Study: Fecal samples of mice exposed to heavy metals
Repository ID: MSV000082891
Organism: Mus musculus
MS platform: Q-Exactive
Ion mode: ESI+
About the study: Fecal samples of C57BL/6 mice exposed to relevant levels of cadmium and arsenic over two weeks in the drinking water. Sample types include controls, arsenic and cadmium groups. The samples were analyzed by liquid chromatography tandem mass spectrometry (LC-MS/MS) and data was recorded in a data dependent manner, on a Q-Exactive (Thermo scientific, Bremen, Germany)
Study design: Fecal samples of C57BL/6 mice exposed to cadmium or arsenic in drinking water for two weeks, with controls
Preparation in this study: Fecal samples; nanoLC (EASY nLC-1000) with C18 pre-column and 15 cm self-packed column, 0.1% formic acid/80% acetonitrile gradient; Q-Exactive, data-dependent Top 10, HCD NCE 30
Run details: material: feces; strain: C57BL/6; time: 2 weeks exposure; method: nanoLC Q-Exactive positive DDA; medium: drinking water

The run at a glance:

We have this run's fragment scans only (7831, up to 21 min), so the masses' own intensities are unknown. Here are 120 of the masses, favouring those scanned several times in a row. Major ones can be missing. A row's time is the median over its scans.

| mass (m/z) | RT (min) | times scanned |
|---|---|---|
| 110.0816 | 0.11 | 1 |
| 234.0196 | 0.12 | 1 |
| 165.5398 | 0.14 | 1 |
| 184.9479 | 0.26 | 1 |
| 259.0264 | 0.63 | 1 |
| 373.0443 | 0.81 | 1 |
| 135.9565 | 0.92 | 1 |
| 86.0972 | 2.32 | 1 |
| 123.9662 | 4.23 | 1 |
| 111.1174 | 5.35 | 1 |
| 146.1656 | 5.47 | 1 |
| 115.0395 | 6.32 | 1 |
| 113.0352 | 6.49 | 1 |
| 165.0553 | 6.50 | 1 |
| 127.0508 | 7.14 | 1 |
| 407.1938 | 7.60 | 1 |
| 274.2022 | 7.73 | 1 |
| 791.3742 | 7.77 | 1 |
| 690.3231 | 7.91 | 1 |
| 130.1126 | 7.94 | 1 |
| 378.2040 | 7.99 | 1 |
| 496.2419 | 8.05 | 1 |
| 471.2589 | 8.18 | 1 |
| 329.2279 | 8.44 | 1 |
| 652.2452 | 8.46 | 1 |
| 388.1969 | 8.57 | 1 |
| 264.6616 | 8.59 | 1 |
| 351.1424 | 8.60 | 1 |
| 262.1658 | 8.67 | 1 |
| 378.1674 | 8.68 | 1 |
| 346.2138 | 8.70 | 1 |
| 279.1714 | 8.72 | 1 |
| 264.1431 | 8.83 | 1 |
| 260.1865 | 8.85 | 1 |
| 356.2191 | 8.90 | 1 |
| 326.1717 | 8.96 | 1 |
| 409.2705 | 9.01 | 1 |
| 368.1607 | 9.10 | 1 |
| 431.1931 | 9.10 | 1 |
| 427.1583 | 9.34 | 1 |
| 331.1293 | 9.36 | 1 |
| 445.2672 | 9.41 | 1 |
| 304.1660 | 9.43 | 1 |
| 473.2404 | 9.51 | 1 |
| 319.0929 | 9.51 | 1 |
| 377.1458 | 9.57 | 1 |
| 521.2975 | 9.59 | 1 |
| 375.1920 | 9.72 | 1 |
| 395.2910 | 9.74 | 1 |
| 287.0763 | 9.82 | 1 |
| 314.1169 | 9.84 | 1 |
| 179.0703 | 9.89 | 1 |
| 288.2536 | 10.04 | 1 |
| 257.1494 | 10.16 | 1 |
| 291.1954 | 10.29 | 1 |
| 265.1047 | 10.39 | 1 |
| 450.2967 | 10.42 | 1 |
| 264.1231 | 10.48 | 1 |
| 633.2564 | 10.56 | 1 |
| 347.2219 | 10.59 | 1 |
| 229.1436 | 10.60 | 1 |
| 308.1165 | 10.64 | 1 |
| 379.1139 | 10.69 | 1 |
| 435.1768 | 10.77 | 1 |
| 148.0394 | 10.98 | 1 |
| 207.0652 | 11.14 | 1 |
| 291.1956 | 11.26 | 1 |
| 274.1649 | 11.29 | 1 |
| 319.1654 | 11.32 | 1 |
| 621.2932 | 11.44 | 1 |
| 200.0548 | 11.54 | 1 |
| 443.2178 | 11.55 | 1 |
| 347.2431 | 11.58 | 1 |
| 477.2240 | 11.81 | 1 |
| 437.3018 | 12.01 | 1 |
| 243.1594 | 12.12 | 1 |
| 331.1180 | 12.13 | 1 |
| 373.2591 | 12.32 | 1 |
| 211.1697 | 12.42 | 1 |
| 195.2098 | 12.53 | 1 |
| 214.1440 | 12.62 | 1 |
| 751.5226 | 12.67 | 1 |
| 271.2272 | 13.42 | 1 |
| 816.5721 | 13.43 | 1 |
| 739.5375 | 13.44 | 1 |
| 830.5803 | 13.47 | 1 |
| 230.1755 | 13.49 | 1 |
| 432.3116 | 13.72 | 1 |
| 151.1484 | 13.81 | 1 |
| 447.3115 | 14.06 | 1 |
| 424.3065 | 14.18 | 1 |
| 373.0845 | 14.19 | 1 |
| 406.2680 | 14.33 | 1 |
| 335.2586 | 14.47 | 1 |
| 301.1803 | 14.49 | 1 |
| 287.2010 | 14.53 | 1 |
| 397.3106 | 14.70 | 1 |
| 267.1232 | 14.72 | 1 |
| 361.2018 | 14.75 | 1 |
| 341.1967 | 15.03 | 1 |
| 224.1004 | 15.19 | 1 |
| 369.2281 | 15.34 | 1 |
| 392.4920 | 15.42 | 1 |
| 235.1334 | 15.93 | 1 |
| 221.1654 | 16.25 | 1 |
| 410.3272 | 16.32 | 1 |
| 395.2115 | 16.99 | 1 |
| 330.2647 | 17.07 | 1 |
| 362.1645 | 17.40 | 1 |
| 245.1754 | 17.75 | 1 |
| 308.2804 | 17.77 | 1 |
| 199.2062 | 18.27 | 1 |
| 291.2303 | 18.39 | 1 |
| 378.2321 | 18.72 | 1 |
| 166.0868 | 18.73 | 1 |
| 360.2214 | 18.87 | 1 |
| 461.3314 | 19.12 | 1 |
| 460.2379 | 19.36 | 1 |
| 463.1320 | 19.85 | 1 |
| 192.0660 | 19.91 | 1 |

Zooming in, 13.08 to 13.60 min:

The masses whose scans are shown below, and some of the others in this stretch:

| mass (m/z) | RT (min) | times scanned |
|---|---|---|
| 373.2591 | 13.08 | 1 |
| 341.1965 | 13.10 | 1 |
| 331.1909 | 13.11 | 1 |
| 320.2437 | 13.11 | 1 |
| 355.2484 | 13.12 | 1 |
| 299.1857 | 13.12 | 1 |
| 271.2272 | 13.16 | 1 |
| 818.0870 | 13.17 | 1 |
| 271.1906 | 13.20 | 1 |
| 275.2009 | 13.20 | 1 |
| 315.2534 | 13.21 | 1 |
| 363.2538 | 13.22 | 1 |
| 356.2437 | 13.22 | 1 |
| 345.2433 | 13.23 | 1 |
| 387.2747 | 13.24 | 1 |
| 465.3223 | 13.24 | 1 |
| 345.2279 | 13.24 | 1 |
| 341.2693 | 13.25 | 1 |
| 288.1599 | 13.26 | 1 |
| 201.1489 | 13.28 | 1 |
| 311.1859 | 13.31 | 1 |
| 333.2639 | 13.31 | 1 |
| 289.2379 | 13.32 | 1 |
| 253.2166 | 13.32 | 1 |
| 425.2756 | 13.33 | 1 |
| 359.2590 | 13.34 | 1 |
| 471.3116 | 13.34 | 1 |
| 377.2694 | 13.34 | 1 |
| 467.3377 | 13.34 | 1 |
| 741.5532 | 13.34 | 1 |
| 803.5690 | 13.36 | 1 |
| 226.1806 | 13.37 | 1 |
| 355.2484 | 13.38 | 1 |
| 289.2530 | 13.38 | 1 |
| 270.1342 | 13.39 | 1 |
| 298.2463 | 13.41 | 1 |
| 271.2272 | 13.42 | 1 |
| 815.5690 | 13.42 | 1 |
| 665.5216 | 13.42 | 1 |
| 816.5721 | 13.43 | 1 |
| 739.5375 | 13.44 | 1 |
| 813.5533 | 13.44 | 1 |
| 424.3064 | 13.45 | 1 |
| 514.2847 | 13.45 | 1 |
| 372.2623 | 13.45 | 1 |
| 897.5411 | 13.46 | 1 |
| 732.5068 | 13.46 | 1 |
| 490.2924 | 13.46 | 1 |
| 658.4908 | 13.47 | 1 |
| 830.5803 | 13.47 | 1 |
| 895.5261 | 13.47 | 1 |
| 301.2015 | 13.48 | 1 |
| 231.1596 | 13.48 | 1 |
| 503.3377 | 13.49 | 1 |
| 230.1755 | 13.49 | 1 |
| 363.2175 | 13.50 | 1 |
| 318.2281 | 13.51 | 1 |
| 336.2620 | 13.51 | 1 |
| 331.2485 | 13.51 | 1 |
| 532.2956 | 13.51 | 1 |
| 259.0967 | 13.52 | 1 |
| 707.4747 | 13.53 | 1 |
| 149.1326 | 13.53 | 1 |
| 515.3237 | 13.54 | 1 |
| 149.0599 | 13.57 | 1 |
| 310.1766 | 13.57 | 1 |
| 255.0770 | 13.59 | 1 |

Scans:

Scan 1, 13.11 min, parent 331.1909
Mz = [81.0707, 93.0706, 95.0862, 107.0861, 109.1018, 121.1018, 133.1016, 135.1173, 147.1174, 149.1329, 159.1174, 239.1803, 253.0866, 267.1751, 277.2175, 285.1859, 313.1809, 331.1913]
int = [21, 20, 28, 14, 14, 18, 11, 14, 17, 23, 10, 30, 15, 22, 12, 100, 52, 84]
The ion is C20H27O4+.
Peak formulas, by exact mass: 81.0707: C6H9+; 93.0706: C7H9+; 95.0862: C7H11+; 107.0861: C8H11+; 109.1018: C8H13+; 121.1018: C9H13+; 133.1016: C10H13+; 135.1173: C10H15+; 147.1174: C11H15+; 149.1329: C11H17+; 159.1174: C12H15+; 239.1803: C18H23+; 267.1751: C19H23O+; 285.1859: C19H25O2+; 313.1809: C20H25O3+; 331.1913: C20H27O4+ (precursor)

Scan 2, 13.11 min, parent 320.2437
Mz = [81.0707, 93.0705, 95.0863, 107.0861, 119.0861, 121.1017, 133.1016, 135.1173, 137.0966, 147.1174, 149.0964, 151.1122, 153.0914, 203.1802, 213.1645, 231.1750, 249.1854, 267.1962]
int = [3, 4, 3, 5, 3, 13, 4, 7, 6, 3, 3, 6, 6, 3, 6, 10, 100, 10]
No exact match. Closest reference: FA 13:1;O3 ([M+NH4]+ 278.1962), shifted by +42.0470 (+C3H6). That gives C16H30O5 ([M+NH4]+). Treat the relationship as a lead only.
Peak formulas, by exact mass: 81.0707: C6H9+; 93.0705: C7H9+; 95.0863: C7H11+; 107.0861: C8H11+; 119.0861: C9H11+; 121.1017: C9H13+; 133.1016: C10H13+; 135.1173: C10H15+; 137.0966: C9H13O+; 147.1174: C11H15+; 149.0964: C10H13O+; 153.0914: C9H13O2+; 203.1802: C15H23+; 231.1750: C16H23O+; 249.1854: C16H25O2+; 267.1962: C16H27O3+

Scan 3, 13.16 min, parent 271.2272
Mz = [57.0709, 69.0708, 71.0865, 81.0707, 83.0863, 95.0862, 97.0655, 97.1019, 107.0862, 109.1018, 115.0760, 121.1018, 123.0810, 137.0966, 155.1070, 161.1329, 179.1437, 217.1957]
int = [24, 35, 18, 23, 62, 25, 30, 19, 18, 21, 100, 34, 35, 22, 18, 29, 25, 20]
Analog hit: FA 14:1 | [M+H]+ | delta +44.0262 | +C2H4O. Likely C16H30O3, observed as [M+H]+. The scaffold is a hypothesis.
Peak formulas, by exact mass: 57.0709: C4H9+; 69.0708: C5H9+; 71.0865: C5H11+; 81.0707: C6H9+; 83.0863: C6H11+; 95.0862: C7H11+; 97.0655: C6H9O+; 97.1019: C7H13+; 107.0862: C8H11+; 109.1018: C8H13+; 115.0760: C6H11O2+; 121.1018: C9H13+; 123.0810: C8H11O+; 137.0966: C9H13O+; 155.1070: C9H15O2+

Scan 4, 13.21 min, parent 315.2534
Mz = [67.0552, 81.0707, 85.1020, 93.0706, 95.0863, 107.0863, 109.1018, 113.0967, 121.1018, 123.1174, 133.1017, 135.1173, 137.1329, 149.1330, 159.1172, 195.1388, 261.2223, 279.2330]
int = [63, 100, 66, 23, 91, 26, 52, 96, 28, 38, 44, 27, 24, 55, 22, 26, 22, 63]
[M+H]+ of FA 18:1;O2, C18H34O4; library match, given at the level the spectrum supports.
Peak formulas, by exact mass: 67.0552: C5H7+; 81.0707: C6H9+; 85.1020: C6H13+; 93.0706: C7H9+; 95.0863: C7H11+; 107.0863: C8H11+; 109.1018: C8H13+; 113.0967: C7H13O+; 121.1018: C9H13+; 123.1174: C9H15+; 133.1017: C10H13+; 135.1173: C10H15+; 137.1329: C10H17+; 149.1330: C11H17+; 261.2223: C18H29O+; 279.2330: C18H31O2+

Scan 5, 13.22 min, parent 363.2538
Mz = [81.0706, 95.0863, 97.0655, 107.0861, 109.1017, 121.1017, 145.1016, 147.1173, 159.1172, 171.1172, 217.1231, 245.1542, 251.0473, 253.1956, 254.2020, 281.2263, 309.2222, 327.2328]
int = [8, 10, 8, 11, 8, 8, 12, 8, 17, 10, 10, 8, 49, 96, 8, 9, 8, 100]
The ion is C22H35O4+.
Peak formulas, by exact mass: 81.0706: C6H9+; 95.0863: C7H11+; 97.0655: C6H9O+; 107.0861: C8H11+; 109.1017: C8H13+; 121.1017: C9H13+; 145.1016: C11H13+; 147.1173: C11H15+; 159.1172: C12H15+; 171.1172: C13H15+; 217.1231: C14H17O2+; 245.1542: C16H21O2+; 253.1956: C19H25+; 281.2263: C21H29+; 309.2222: C22H29O+; 327.2328: C22H31O2+
Possible structures (probability): 41% Bisnorcholic acid, CC(C(=O)O)C1CCC2C3C(O)CC4CC(O)CCC4(C)C3CC(O)C12C as [M+H-H2O]+; 12% Dinoravicholic acid, CC(C(=O)O)C1C(O)CC2C3C(O)CC4CC(O)CCC4(C)C3CCC21C as [M+H-H2O]+; 4% CC1C(=O)OC2CC3C4CCC5CC(O)CCC5(C)C4CC(O)C3(C)C21 as [M+H]+; 43% not listed

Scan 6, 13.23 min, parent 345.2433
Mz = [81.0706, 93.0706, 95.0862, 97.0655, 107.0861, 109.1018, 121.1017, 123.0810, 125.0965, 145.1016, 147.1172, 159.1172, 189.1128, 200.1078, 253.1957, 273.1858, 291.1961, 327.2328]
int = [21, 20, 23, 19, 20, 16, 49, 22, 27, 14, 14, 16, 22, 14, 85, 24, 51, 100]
The ion is C22H33O3+.
Peak formulas, by exact mass: 81.0706: C6H9+; 93.0706: C7H9+; 95.0862: C7H11+; 97.0655: C6H9O+; 107.0861: C8H11+; 109.1018: C8H13+; 121.1017: C9H13+; 123.0810: C8H11O+; 125.0965: C8H13O+; 145.1016: C11H13+; 147.1172: C11H15+; 159.1172: C12H15+; 253.1957: C19H25+; 273.1858: C18H25O2+; 291.1961: C18H27O3+; 327.2328: C22H31O2+

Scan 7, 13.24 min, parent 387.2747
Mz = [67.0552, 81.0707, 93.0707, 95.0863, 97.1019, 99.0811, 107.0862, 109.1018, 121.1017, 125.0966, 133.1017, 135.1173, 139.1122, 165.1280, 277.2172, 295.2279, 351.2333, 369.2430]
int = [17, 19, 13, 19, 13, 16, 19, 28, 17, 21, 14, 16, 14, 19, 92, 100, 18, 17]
Ion C21H39O6+, likely [M+H]+ of C21H38O6; structure open.
Peak formulas, by exact mass: 67.0552: C5H7+; 81.0707: C6H9+; 93.0707: C7H9+; 95.0863: C7H11+; 97.1019: C7H13+; 99.0811: C6H11O+; 107.0862: C8H11+; 109.1018: C8H13+; 121.1017: C9H13+; 125.0966: C8H13O+; 133.1017: C10H13+; 135.1173: C10H15+; 139.1122: C9H15O+; 165.1280: C11H17O+; 277.2172: C18H29O2+; 295.2279: C18H31O3+

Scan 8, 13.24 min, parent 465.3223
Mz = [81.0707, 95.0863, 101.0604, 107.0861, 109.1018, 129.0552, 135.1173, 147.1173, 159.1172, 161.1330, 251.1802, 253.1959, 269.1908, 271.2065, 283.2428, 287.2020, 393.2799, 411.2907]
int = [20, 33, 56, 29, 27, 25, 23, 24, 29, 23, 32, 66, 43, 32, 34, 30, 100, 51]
Ion C27H45O6+, likely [M+H]+ of C27H44O6; structure open.
Peak formulas, by exact mass: 81.0707: C6H9+; 95.0863: C7H11+; 101.0604: C5H9O2+; 107.0861: C8H11+; 109.1018: C8H13+; 129.0552: C6H9O3+; 135.1173: C10H15+; 147.1173: C11H15+; 159.1172: C12H15+; 161.1330: C12H17+; 251.1802: C19H23+; 253.1959: C19H25+; 271.2065: C19H27O+; 283.2428: C21H31+; 287.2020: C19H27O2+; 393.2799: C27H37O2+; 411.2907: C27H39O3+

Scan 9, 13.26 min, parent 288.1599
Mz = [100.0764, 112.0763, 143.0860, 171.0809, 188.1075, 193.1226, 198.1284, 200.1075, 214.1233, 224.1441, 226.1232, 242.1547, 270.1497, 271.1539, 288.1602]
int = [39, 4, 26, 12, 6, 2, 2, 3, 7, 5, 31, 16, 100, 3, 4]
The ion is C17H22NO3+.
Peak formulas, by exact mass: 100.0764: C5H10NO+; 112.0763: C6H10NO+; 143.0860: C11H11+; 171.0809: C12H11O+; 188.1075: C12H14NO+; 214.1233: C14H16NO+; 224.1441: C16H18N+; 226.1232: C15H16NO+; 242.1547: C16H20NO+; 270.1497: C17H20NO2+; 288.1602: C17H22NO3+ (precursor)

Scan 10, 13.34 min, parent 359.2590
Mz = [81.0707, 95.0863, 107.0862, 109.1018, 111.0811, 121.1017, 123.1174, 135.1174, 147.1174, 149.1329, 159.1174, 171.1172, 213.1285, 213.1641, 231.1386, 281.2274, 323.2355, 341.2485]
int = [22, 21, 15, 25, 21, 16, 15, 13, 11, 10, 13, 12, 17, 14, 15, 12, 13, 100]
The ion is C23H35O3+.
Peak formulas, by exact mass: 81.0707: C6H9+; 95.0863: C7H11+; 107.0862: C8H11+; 109.1018: C8H13+; 111.0811: C7H11O+; 121.1017: C9H13+; 123.1174: C9H15+; 135.1174: C10H15+; 147.1174: C11H15+; 149.1329: C11H17+; 159.1174: C12H15+; 171.1172: C13H15+; 213.1285: C15H17O+; 213.1641: C16H21+; 231.1386: C15H19O2+; 281.2274: C21H29+; 341.2485: C23H33O2+

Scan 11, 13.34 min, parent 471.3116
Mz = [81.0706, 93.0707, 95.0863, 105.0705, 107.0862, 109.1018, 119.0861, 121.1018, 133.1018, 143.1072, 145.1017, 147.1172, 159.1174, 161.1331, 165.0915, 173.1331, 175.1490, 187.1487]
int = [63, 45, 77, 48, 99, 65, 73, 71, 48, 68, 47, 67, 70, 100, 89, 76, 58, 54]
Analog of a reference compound (CC1(C(=O)O)CCC2(C)CCC3(C)C(=C2C1)CC(=O)C1C2(C)CCC(=O)C(C)(C)C2CCC13C); mass difference +1.9793, +O -CH2. Likely C29H42O5, observed as [M+H]+. The formula is firmer than the structure.
Peak formulas, by exact mass: 81.0706: C6H9+; 93.0707: C7H9+; 95.0863: C7H11+; 105.0705: C8H9+; 107.0862: C8H11+; 109.1018: C8H13+; 119.0861: C9H11+; 121.1018: C9H13+; 133.1018: C10H13+; 145.1017: C11H13+; 147.1172: C11H15+; 159.1174: C12H15+; 161.1331: C12H17+; 165.0915: C10H13O2+; 173.1331: C13H17+; 175.1490: C13H19+; 187.1487: C14H19+

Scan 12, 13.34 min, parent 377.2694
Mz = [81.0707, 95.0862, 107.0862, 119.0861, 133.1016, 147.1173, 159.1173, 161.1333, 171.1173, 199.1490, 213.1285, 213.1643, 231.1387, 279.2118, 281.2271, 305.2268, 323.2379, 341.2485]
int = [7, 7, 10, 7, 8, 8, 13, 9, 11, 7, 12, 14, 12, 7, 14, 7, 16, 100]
The ion is C23H37O4+.
Peak formulas, by exact mass: 81.0707: C6H9+; 95.0862: C7H11+; 107.0862: C8H11+; 119.0861: C9H11+; 133.1016: C10H13+; 147.1173: C11H15+; 159.1173: C12H15+; 161.1333: C12H17+; 171.1173: C13H15+; 199.1490: C15H19+; 213.1643: C16H21+; 231.1387: C15H19O2+; 279.2118: C21H27+; 281.2271: C21H29+; 305.2268: C23H29+; 323.2379: C23H31O+; 341.2485: C23H33O2+

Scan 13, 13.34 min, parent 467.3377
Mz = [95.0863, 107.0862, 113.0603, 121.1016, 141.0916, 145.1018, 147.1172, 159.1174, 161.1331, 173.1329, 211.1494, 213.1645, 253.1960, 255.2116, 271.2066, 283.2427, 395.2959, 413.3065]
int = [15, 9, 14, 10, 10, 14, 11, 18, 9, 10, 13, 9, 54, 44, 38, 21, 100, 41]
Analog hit: 5beta-Bufol | CC(CCCC(C)(O)CO)C1CCC2C3C(O)CC4CC(O)CCC4(C)C3CC(O)C12C | [M+H]+ | delta +13.9793 | +O -H2. So [M+H]+ of C27H46O6. The formula is firmer than the structure.
Peak formulas, by exact mass: 95.0863: C7H11+; 107.0862: C8H11+; 121.1016: C9H13+; 145.1018: C11H13+; 147.1172: C11H15+; 159.1174: C12H15+; 161.1331: C12H17+; 173.1329: C13H17+; 211.1494: C16H19+; 213.1645: C16H21+; 253.1960: C19H25+; 255.2116: C19H27+; 395.2959: C27H39O2+; 413.3065: C27H41O3+

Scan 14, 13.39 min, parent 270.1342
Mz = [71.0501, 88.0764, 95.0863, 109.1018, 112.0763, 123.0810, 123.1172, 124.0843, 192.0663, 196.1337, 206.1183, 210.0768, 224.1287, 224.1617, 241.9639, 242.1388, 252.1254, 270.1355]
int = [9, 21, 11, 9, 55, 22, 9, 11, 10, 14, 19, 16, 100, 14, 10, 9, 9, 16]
Ion C13H20NO5+, likely [M+H]+ of C13H19NO5; structure open.
Peak formulas, by exact mass: 71.0501: C4H7O+; 88.0764: C4H10NO+; 95.0863: C7H11+; 109.1018: C8H13+; 112.0763: C6H10NO+; 123.0810: C8H11O+; 123.1172: C9H15+; 192.0663: C10H10NO3+; 196.1337: C11H18NO2+; 206.1183: C12H16NO2+; 210.0768: C10H12NO4+; 224.1287: C12H18NO3+; 242.1388: C12H20NO4+; 252.1254: C13H18NO4+; 270.1355: C13H20NO5+ (precursor)

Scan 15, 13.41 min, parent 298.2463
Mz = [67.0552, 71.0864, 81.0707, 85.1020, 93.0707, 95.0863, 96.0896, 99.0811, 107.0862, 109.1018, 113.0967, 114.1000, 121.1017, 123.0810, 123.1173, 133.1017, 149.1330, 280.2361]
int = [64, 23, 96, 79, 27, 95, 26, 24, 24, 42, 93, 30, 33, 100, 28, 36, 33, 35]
Ion formula probably C18H33O3+. The selected precursor is its M+1 isotope peak.

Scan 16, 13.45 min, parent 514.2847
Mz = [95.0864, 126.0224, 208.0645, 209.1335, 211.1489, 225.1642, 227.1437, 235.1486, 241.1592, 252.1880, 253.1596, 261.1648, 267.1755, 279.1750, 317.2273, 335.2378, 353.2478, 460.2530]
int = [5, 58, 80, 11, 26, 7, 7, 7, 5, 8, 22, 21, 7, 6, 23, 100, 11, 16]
The ion is C26H44NO7S+. Likely class: Steroids and steroid derivatives.
Peak formulas, by exact mass: 95.0864: C7H11+; 126.0224: C2H8NO3S+; 208.0645: C7H14NO4S+; 209.1335: C16H17+; 211.1489: C16H19+; 225.1642: C17H21+; 227.1437: C16H19O+; 235.1486: C18H19+; 241.1592: C17H21O+; 253.1596: C18H21O+; 261.1648: C20H21+; 267.1755: C19H23O+; 279.1750: C20H23O+; 317.2273: C24H29+; 335.2378: C24H31O+; 353.2478: C24H33O2+; 460.2530: C26H38NO4S+

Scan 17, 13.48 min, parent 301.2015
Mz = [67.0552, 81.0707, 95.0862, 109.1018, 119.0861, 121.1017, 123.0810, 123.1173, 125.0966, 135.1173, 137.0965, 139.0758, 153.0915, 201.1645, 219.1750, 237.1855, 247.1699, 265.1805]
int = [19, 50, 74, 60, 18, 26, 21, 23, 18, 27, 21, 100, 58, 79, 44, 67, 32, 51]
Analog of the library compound (O=C(O)CCCCCCCCCCC(=O)CCCCC(=O)O); mass difference -14.0157, -CH2. That gives C16H28O5 ([M+H]+). The scaffold is a hypothesis.
Peak formulas, by exact mass: 67.0552: C5H7+; 81.0707: C6H9+; 95.0862: C7H11+; 109.1018: C8H13+; 119.0861: C9H11+; 121.1017: C9H13+; 123.0810: C8H11O+; 123.1173: C9H15+; 135.1173: C10H15+; 137.0965: C9H13O+; 201.1645: C15H21+; 219.1750: C15H23O+; 237.1855: C15H25O2+; 247.1699: C16H23O2+; 265.1805: C16H25O3+

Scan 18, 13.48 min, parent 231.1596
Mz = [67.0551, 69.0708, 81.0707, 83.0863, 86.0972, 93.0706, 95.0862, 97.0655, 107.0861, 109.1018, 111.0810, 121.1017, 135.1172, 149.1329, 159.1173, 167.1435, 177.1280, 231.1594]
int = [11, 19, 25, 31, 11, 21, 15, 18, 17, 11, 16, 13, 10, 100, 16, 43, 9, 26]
[M+H]+ of Dodecanedioic acid (C12H22O4); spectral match. O=C(O)CCCCCCCCCCC(=O)O In shorthand, FA 12:1;O2. Branching and double-bond position are not determined by this spectrum.
Peak formulas, by exact mass: 67.0551: C5H7+; 69.0708: C5H9+; 81.0707: C6H9+; 83.0863: C6H11+; 93.0706: C7H9+; 95.0862: C7H11+; 97.0655: C6H9O+; 107.0861: C8H11+; 109.1018: C8H13+; 111.0810: C7H11O+; 121.1017: C9H13+; 135.1172: C10H15+; 149.1329: C11H17+; 159.1173: C12H15+; 167.1435: C11H19O+; 177.1280: C12H17O+; 231.1594: C12H23O4+ (precursor)

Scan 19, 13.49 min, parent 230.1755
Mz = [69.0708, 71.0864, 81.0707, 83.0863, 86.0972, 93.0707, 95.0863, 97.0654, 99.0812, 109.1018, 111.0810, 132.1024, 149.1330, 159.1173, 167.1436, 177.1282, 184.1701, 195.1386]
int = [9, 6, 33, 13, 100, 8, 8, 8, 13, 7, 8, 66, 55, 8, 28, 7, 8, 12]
The ion is C12H24NO3+. This scan alone may not settle the call.
Peak formulas, by exact mass: 69.0708: C5H9+; 71.0864: C5H11+; 81.0707: C6H9+; 83.0863: C6H11+; 86.0972: C5H12N+; 93.0707: C7H9+; 95.0863: C7H11+; 97.0654: C6H9O+; 99.0812: C6H11O+; 109.1018: C8H13+; 111.0810: C7H11O+; 132.1024: C6H14NO2+; 149.1330: C11H17+; 159.1173: C12H15+; 167.1436: C11H19O+; 177.1282: C12H17O+; 184.1701: C11H22NO+; 195.1386: C12H19O2+

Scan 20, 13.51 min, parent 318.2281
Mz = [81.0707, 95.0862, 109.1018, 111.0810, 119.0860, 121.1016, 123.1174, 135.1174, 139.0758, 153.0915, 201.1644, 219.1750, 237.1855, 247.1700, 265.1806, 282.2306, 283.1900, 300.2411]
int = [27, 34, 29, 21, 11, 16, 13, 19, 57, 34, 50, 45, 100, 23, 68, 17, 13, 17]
Appears at about the same time as scan 17, and together they fit one molecule, C16H28O5, as [M+H]+ there and [M+NH4]+ here. That would make the ion C16H32NO5+.
Peak formulas, by exact mass: 81.0707: C6H9+; 95.0862: C7H11+; 109.1018: C8H13+; 111.0810: C7H11O+; 119.0860: C9H11+; 121.1016: C9H13+; 123.1174: C9H15+; 135.1174: C10H15+; 139.0758: C8H11O2+; 153.0915: C9H13O2+; 201.1644: C15H21+; 219.1750: C15H23O+; 237.1855: C15H25O2+; 247.1700: C16H23O2+; 265.1806: C16H25O3+

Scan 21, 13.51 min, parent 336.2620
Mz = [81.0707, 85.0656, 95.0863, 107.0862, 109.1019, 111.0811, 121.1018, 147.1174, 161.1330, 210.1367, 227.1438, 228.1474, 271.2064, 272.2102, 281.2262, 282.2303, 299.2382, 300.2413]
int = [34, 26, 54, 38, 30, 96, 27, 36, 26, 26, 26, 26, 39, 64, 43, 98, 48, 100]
Neutral losses: 2 H2O to 300.2413, 3 H2O to 282.2303. Low-mass fragments fit 121.1018 C9H13+, 111.0811 C7H11O+, 109.1019 C8H13+, 107.0862 C8H11+, 95.0863 C7H11+, 85.0656 C5H9O+, 81.0707 C6H9+. No confident formula. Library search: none.

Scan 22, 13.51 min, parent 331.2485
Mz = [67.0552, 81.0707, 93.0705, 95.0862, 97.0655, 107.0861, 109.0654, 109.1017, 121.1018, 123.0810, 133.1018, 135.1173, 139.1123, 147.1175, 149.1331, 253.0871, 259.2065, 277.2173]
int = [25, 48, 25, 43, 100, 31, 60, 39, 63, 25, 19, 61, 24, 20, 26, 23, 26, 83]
Ion C18H35O5+, likely [M+H]+ of C18H34O5; structure open.
Peak formulas, by exact mass: 67.0552: C5H7+; 81.0707: C6H9+; 93.0705: C7H9+; 95.0862: C7H11+; 97.0655: C6H9O+; 107.0861: C8H11+; 109.0654: C7H9O+; 109.1017: C8H13+; 121.1018: C9H13+; 123.0810: C8H11O+; 133.1018: C10H13+; 135.1173: C10H15+; 139.1123: C9H15O+; 147.1175: C11H15+; 149.1331: C11H17+; 259.2065: C18H27O+; 277.2173: C18H29O2+

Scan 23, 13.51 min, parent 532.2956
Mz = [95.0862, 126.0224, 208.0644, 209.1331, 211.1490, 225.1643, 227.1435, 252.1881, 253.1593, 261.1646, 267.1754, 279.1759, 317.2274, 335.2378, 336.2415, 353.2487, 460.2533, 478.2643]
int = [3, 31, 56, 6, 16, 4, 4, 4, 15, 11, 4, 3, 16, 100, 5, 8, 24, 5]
Ion C26H46NO8S+, likely [M+H]+ of C26H45NO8S; structure open.
Peak formulas, by exact mass: 126.0224: C2H8NO3S+; 208.0644: C7H14NO4S+; 209.1331: C16H17+; 211.1490: C16H19+; 225.1643: C17H21+; 253.1593: C18H21O+; 261.1646: C20H21+; 267.1754: C19H23O+; 317.2274: C24H29+; 335.2378: C24H31O+; 353.2487: C24H33O2+; 460.2533: C26H38NO4S+; 478.2643: C26H40NO5S+

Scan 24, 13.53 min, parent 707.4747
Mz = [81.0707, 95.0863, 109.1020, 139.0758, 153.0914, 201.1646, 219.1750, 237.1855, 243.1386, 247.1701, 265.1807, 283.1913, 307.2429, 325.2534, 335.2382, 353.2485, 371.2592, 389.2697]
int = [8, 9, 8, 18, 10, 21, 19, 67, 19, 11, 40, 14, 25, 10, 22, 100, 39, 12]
Ion formula probably C40H67O10+.
Peak formulas, by exact mass: 81.0707: C6H9+; 95.0863: C7H11+; 109.1020: C8H13+; 139.0758: C8H11O2+; 153.0914: C9H13O2+; 201.1646: C15H21+; 219.1750: C15H23O+; 237.1855: C15H25O2+; 243.1386: C16H19O2+; 247.1701: C16H23O2+; 265.1807: C16H25O3+; 283.1913: C16H27O4+; 307.2429: C23H31+; 325.2534: C23H33O+; 335.2382: C24H31O+; 353.2485: C24H33O2+; 371.2592: C24H35O3+; 389.2697: C24H37O4+

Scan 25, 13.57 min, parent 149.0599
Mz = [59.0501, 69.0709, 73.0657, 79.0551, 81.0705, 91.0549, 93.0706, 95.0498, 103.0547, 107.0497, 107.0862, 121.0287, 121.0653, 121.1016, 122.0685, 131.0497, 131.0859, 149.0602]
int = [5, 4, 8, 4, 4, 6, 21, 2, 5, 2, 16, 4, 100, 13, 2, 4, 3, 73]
The ion is C9H9O2+.
Peak formulas, by exact mass: 91.0549: C7H7+; 93.0706: C7H9+; 103.0547: C8H7+; 121.0653: C8H9O+; 131.0497: C9H7O+; 149.0602: C9H9O2+ (precursor)

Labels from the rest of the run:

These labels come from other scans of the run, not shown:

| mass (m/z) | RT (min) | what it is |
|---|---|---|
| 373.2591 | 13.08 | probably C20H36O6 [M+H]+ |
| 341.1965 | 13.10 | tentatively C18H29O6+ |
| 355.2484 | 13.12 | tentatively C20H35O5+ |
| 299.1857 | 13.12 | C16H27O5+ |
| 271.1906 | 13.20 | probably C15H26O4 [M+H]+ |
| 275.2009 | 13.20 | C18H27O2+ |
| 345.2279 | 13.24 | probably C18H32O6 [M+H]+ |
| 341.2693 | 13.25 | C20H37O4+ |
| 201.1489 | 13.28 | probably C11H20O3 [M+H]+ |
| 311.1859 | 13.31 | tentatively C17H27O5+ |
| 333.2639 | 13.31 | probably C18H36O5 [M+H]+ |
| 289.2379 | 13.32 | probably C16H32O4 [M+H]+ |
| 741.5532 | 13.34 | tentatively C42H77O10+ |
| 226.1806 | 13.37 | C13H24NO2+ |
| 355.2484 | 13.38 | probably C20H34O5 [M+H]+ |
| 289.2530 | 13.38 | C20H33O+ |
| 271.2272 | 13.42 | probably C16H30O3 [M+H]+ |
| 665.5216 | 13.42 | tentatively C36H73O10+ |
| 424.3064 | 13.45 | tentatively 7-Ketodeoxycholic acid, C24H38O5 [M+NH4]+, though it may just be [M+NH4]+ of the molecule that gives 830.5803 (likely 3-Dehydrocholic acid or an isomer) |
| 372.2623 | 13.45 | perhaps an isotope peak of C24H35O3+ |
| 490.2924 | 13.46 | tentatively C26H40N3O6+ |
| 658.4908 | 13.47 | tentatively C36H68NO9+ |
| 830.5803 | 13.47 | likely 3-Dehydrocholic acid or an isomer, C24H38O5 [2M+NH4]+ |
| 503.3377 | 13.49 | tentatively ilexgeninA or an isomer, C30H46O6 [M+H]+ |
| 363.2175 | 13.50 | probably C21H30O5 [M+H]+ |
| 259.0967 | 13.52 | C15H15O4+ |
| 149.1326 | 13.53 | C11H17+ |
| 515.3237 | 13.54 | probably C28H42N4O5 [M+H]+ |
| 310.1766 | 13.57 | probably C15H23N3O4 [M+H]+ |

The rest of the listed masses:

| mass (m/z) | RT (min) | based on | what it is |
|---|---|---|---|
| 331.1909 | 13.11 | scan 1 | C20H27O4+ |
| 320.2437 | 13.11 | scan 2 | probably C16H30O5 [M+NH4]+ |
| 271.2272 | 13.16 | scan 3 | probably C16H30O3 [M+H]+ |
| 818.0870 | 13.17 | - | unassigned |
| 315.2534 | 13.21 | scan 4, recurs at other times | putatively FA 18:1;O2, C18H34O4 [M+H]+ (perhaps background, or a peak's tail) |
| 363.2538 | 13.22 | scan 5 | C22H35O4+ |
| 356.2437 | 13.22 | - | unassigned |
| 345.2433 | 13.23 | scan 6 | C22H33O3+ |
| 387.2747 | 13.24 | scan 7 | probably C21H38O6 [M+H]+ |
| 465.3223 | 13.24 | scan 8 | probably C27H44O6 [M+H]+ |
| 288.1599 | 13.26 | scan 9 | C17H22NO3+ |
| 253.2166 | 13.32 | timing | probably [M+H-2H2O]+ of the molecule that gives 289.2379 (C16H32O4) |
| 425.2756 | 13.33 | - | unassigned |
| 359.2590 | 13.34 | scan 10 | C23H35O3+ |
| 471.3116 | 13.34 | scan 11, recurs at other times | probably C29H42O5 [M+H]+ (perhaps background, or a peak's tail) |
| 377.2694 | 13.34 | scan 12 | C23H37O4+ |
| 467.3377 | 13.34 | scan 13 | probably C27H46O6 [M+H]+ |
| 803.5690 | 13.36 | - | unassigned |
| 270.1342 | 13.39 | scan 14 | probably C13H19NO5 [M+H]+ |
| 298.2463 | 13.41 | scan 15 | perhaps an isotope peak of C18H33O3+ |
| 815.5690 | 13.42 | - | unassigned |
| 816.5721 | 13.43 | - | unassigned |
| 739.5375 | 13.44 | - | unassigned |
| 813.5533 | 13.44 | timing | probably [2M+H]+ of the molecule that gives 830.5803 (likely 3-Dehydrocholic acid or an isomer) |
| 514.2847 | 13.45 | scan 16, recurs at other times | C26H44NO7S+ (perhaps background, or a peak's tail) |
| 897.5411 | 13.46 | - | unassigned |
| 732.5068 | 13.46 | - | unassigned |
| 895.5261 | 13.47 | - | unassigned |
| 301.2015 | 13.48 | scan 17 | probably C16H28O5 [M+H]+ |
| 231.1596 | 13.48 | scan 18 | putatively Dodecanedioic acid or an isomer, C12H22O4 [M+H]+ |
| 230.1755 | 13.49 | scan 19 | probably C12H24NO3+ |
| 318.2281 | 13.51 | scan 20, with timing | probably [M+NH4]+ of the molecule that gives 301.2015 (C16H28O5) |
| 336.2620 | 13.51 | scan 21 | unassigned |
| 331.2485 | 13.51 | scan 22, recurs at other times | probably C18H34O5 [M+H]+ (perhaps background, or a peak's tail) |
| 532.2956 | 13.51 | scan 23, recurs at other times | probably C26H45NO8S [M+H]+ (perhaps background, or a peak's tail) |
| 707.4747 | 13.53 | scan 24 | tentatively C40H67O10+ |
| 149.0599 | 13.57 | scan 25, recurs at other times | C9H9O2+ (perhaps background, or a peak's tail) |
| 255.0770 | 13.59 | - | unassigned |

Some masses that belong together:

- At 13.32 min, 2 masses probably come from one molecule, C16H32O4: 289.2379 [M+H]+ and 253.2166 [M+H-2H2O]+.
- At 13.47 min, 2 masses probably come from one molecule, likely 3-Dehydrocholic acid or an isomer (C24H38O5): 830.5803 [2M+NH4]+ and 813.5533 [2M+H]+.
- At 13.48 min, 2 masses probably come from one molecule, C16H28O5: 301.2015 [M+H]+ and 318.2281 [M+NH4]+.